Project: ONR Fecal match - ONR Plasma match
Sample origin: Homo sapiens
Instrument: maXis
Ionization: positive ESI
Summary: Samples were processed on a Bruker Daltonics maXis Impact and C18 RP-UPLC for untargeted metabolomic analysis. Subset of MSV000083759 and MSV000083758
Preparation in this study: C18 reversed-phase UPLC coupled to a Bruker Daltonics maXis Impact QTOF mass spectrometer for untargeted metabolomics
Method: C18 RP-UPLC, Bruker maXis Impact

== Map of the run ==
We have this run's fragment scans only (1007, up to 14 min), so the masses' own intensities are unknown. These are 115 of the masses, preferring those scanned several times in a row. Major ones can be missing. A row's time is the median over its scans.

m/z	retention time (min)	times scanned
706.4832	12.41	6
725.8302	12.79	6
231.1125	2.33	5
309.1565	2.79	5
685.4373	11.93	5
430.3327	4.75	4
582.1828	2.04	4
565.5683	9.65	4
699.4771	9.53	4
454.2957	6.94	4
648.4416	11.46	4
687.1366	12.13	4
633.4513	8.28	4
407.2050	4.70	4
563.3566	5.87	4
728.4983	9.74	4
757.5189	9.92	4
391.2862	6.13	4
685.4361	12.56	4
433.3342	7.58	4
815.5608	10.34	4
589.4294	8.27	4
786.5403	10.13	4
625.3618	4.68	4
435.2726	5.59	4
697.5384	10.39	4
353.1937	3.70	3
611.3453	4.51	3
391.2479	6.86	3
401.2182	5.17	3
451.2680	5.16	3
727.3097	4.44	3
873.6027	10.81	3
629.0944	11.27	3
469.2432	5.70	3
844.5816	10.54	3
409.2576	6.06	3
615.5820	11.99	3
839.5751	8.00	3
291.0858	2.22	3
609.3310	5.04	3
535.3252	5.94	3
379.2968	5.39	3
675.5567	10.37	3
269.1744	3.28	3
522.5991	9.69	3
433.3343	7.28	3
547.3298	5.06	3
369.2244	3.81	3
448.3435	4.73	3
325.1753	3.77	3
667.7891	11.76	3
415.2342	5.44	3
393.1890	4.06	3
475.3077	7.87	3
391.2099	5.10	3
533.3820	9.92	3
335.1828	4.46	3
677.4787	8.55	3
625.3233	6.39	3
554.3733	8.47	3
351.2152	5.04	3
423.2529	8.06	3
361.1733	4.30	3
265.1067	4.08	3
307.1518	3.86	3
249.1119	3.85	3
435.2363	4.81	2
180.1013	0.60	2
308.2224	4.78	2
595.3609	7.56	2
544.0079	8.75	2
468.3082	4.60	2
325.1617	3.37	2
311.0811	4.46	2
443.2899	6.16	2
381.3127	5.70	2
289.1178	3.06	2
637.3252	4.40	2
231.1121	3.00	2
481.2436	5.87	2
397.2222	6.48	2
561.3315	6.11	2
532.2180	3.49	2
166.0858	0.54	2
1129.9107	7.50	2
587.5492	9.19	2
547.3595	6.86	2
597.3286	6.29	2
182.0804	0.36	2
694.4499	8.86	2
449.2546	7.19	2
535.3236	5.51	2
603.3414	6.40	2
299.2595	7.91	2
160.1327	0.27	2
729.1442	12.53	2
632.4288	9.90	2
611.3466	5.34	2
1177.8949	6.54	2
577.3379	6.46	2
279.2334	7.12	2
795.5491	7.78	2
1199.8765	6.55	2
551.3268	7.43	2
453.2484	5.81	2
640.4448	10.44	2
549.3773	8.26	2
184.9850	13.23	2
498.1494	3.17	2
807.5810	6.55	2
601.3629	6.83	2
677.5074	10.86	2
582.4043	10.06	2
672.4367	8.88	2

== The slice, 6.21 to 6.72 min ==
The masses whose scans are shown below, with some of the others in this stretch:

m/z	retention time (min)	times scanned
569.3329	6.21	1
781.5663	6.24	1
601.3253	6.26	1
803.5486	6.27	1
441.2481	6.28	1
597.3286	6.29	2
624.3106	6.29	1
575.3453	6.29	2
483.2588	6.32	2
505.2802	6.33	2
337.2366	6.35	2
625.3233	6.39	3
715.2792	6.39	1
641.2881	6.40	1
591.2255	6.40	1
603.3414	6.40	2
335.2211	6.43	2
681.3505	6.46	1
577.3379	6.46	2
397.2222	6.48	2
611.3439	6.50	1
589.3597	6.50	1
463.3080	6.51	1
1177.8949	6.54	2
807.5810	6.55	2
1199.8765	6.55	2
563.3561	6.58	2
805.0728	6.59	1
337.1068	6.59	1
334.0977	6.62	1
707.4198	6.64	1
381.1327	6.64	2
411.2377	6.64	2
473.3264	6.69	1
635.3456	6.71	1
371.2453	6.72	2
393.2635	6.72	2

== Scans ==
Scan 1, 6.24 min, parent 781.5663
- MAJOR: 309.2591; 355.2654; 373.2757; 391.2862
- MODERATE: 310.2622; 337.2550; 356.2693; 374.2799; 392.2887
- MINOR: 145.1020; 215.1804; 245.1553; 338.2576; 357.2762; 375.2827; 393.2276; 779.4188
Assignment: The ion is C48H77O8+. Estimated probability 1.00. Likely class: Steroids and steroid derivatives.

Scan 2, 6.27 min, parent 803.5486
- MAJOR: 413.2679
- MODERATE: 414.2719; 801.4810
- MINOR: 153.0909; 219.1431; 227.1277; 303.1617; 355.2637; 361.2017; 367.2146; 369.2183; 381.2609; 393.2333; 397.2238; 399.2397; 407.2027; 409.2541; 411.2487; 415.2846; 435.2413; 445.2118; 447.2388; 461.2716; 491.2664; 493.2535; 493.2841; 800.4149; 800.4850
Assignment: Best ion formula, uncertain: C48H76NaO8+. Estimated probability 0.84.

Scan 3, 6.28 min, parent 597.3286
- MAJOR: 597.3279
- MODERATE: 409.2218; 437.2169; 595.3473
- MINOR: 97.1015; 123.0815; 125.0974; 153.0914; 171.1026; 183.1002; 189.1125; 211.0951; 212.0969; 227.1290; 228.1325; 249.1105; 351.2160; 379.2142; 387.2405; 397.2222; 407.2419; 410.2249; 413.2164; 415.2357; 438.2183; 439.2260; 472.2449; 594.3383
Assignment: Best ion formula, uncertain: C29H50NaO11+.

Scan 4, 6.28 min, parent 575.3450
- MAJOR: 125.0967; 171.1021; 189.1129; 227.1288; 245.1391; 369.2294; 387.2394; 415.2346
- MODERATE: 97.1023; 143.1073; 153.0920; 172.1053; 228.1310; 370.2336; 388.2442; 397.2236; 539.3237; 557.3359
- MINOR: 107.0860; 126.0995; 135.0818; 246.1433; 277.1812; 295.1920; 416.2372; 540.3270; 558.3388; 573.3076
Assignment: Neutral losses: H2O to 557.3359, 2 H2O to 539.3237. Best ion formula, uncertain: C29H51O11+.

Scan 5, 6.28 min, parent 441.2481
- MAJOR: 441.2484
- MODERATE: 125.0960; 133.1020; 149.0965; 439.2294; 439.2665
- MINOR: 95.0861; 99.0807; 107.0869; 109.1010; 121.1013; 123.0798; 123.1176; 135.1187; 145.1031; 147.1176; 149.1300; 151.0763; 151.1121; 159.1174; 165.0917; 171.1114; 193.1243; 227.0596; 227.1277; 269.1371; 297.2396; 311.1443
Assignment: Fragments with one fitting formula: 135.1187 C10H15+, 107.0869 C8H11+.

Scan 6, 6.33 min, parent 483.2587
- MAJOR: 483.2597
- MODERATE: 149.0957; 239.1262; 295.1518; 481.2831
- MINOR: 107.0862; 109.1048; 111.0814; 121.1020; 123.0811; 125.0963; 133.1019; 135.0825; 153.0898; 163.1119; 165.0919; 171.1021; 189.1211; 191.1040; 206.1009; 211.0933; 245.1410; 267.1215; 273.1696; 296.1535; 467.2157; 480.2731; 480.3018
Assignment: Ion C23H40NaO9+, likely [M+Na]+ of C23H40O9; structure open. Estimated probability 0.96. Likely class: Glycerolipids.

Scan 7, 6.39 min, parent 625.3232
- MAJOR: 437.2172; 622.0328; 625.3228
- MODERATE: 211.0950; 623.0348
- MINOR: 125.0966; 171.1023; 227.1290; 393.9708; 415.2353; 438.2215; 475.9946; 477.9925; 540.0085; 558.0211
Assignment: The ion is C30H50NaO12+.

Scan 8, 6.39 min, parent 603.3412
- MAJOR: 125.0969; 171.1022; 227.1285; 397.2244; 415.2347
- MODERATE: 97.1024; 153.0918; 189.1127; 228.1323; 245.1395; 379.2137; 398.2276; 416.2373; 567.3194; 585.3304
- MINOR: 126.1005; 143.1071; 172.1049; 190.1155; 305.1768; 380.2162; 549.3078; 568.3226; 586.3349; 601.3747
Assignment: Neutral losses: H2O to 585.3304, 2 H2O to 567.3194. Best ion formula, uncertain: C30H51O12+.

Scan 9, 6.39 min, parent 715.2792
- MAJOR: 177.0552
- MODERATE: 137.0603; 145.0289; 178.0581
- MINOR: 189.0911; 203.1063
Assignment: [M+H]+ of C40H42O12, probably COc1cc(C=CC(=O)OCC(Cc2ccc(O)c(OC)c2)C(COC(=O)C=Cc2ccc(O)c(OC)c2)Cc2ccc(O)c(OC)c2)ccc1O. Estimated probability 0.72. Likely class: Dibenzylbutane lignans.
Ranked candidates for C40H42O12 [M+H]+: COc1cc(C=CC(=O)OCC(Cc2ccc(O)c(OC)c2)C(COC(=O)C=Cc2ccc(O)c(OC)c2)Cc2ccc(O)c(OC)c2)ccc1O (72%); COc1ccc(C=CC(=O)OCC(Cc2ccc(O)c(OC)c2)C(COC(=O)C=Cc2ccc(O)c(OC)c2)Cc2ccc(O)c(OC)c2)cc1O (4%); none of these (24%)

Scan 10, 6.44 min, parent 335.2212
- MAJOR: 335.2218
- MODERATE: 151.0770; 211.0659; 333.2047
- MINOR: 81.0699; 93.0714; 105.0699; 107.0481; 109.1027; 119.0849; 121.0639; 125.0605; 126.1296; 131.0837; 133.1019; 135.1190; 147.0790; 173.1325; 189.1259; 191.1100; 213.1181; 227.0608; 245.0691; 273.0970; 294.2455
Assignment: Best ion formula, uncertain: C20H31O4+. This scan alone may not settle the call. Estimated probability 0.78.

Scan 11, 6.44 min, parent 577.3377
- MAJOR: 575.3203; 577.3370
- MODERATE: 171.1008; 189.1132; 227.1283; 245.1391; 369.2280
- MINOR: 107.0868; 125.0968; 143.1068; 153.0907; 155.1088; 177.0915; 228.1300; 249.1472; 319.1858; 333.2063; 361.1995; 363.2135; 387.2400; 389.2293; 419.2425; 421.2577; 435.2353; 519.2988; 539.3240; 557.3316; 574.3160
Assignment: Neutral losses: HF to 557.3316. Fragments with one fitting formula: 155.1088 C9H15O2+, 107.0868 C8H11+. Tentative formulas, best first: C32H49O9+ 0.39; C30H50NaO9+ 0.09.

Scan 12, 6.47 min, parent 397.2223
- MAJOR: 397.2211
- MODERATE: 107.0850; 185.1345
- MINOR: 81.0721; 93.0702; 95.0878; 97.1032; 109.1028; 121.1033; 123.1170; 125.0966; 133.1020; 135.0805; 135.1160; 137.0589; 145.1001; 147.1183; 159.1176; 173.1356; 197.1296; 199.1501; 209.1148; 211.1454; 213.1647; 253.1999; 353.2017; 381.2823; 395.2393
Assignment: Best ion formula, uncertain: C21H33O7+. Estimated probability 0.56.

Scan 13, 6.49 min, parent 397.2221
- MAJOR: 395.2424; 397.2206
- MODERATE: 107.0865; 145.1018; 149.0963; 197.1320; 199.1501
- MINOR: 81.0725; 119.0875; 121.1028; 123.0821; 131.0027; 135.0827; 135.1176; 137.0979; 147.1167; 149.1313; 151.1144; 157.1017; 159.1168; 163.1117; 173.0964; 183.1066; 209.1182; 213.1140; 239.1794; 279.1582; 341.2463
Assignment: Fragments with one fitting formula: 121.1028 C9H13+, 107.0865 C8H11+.

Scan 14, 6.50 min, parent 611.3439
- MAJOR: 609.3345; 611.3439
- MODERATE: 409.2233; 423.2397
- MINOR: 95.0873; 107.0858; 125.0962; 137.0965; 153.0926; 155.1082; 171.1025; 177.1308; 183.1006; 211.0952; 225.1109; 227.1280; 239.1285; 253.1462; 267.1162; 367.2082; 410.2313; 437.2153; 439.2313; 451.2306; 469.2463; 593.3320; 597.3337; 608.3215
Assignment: Fragments with one fitting formula: 95.0873 C7H11+. Tentative formulas, best first: C32H51O11+ 0.74. If right, neutral C32H50O11, [M+H]+.

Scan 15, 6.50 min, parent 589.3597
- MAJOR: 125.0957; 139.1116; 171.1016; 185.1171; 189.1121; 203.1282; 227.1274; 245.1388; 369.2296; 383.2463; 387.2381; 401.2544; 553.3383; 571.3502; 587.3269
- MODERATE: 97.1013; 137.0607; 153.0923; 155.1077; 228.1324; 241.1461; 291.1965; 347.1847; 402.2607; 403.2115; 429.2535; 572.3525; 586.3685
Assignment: Neutral losses: H2O to 571.3502, 2 H2O to 553.3383. Fragments with one fitting formula: 97.1013 C7H13+. Tentative formulas, best first: C30H53O11+ 0.68; C31H49N4O7+ 0.09. If right, neutral C30H52O11, [M+H]+.

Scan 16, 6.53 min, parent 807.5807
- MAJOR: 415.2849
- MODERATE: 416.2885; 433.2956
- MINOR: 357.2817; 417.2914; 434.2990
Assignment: The ion is C48H80NaO8+. Estimated probability 1.00. Likely class: Steroids and steroid derivatives.

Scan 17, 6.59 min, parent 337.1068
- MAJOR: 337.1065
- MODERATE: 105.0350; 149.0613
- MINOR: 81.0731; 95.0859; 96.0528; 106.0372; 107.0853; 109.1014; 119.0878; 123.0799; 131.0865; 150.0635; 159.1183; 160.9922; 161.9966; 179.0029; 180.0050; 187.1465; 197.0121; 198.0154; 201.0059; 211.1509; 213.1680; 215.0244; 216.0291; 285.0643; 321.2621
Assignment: [M+Na]+ of C18H18O5, probably Diethylene glycol dibenzoate, O=C(OCCOCCOC(=O)c1ccccc1)c1ccccc1.

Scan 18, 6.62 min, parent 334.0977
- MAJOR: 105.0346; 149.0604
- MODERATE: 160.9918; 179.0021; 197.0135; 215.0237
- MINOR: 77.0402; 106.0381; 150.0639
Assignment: No annotation.

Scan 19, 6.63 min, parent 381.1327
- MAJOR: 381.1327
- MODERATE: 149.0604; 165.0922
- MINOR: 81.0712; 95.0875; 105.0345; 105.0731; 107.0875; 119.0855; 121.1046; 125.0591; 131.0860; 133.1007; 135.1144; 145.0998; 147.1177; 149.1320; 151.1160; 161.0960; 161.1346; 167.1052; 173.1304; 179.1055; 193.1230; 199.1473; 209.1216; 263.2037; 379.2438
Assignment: Best ion formula, uncertain: C20H22NaO6+. Estimated probability 0.54.

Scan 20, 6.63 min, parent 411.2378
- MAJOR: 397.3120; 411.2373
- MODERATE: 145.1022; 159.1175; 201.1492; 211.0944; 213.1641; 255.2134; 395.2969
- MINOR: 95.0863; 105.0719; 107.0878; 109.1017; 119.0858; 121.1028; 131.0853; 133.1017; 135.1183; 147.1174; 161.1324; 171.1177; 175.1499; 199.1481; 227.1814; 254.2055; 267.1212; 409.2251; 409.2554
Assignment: The ion is C20H36NaO7+. Estimated probability 1.00. Likely class: Glycerolipids.

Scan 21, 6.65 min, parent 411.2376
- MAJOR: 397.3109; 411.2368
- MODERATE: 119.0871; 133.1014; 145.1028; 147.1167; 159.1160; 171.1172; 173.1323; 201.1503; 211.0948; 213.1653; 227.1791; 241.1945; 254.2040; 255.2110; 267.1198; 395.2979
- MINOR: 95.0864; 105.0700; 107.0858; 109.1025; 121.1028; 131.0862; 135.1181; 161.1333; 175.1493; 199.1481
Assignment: The ion is C20H36NaO7+. Estimated probability 0.98. Likely class: Glycerolipids. This scan alone may not settle the call.

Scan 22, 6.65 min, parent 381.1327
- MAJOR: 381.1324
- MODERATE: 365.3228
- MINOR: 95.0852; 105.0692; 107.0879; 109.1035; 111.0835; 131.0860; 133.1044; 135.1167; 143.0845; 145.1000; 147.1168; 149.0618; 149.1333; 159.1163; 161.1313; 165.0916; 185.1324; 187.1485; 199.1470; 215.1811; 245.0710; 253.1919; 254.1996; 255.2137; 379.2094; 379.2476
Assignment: Best ion formula, uncertain: C20H22NaO6+. The call may need more than this one scan.

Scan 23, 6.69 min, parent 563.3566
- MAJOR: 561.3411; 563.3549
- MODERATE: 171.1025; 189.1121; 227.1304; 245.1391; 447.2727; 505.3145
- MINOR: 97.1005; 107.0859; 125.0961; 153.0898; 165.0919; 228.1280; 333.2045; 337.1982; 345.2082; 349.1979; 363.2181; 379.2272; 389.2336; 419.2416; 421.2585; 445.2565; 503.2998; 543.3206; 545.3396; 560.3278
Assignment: Tentative formulas, best first: C27H51N2O10+ 0.09.

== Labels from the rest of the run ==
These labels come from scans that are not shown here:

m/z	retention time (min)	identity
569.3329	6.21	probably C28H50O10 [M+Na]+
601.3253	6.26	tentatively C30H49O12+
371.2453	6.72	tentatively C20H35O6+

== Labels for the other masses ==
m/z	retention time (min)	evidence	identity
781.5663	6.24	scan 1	C48H77O8+
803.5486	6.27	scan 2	tentatively C48H76NaO8+
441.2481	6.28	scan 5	no label
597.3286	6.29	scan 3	tentatively C29H50NaO11+
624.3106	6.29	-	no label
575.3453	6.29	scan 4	tentatively C29H51O11+
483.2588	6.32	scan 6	probably C23H40O9 [M+Na]+
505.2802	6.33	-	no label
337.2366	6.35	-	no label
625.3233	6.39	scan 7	probably C30H50NaO12+
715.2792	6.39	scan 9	likely COc1cc(C=CC(=O)OCC(Cc2ccc(O)c(OC)c2)C(COC(=O)C=Cc2ccc(O)c(OC)c2)Cc2ccc(O)c(OC)c2)ccc1O, C40H42O12 [M+H]+
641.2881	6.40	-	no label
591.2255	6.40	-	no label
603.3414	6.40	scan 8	tentatively C30H51O12+
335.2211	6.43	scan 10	tentatively C20H31O4+
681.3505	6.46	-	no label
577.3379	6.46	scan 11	no label
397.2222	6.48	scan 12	tentatively C21H33O7+
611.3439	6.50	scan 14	no label
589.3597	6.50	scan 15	no label
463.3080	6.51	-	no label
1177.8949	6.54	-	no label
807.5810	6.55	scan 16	C48H80NaO8+
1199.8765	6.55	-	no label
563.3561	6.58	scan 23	no label
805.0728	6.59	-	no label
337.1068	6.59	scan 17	likely Diethylene glycol dibenzoate, C18H18O5 [M+Na]+, usually a lab contaminant
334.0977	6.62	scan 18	no label
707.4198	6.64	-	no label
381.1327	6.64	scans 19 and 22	tentatively C20H22NaO6+
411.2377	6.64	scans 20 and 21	C20H36NaO7+
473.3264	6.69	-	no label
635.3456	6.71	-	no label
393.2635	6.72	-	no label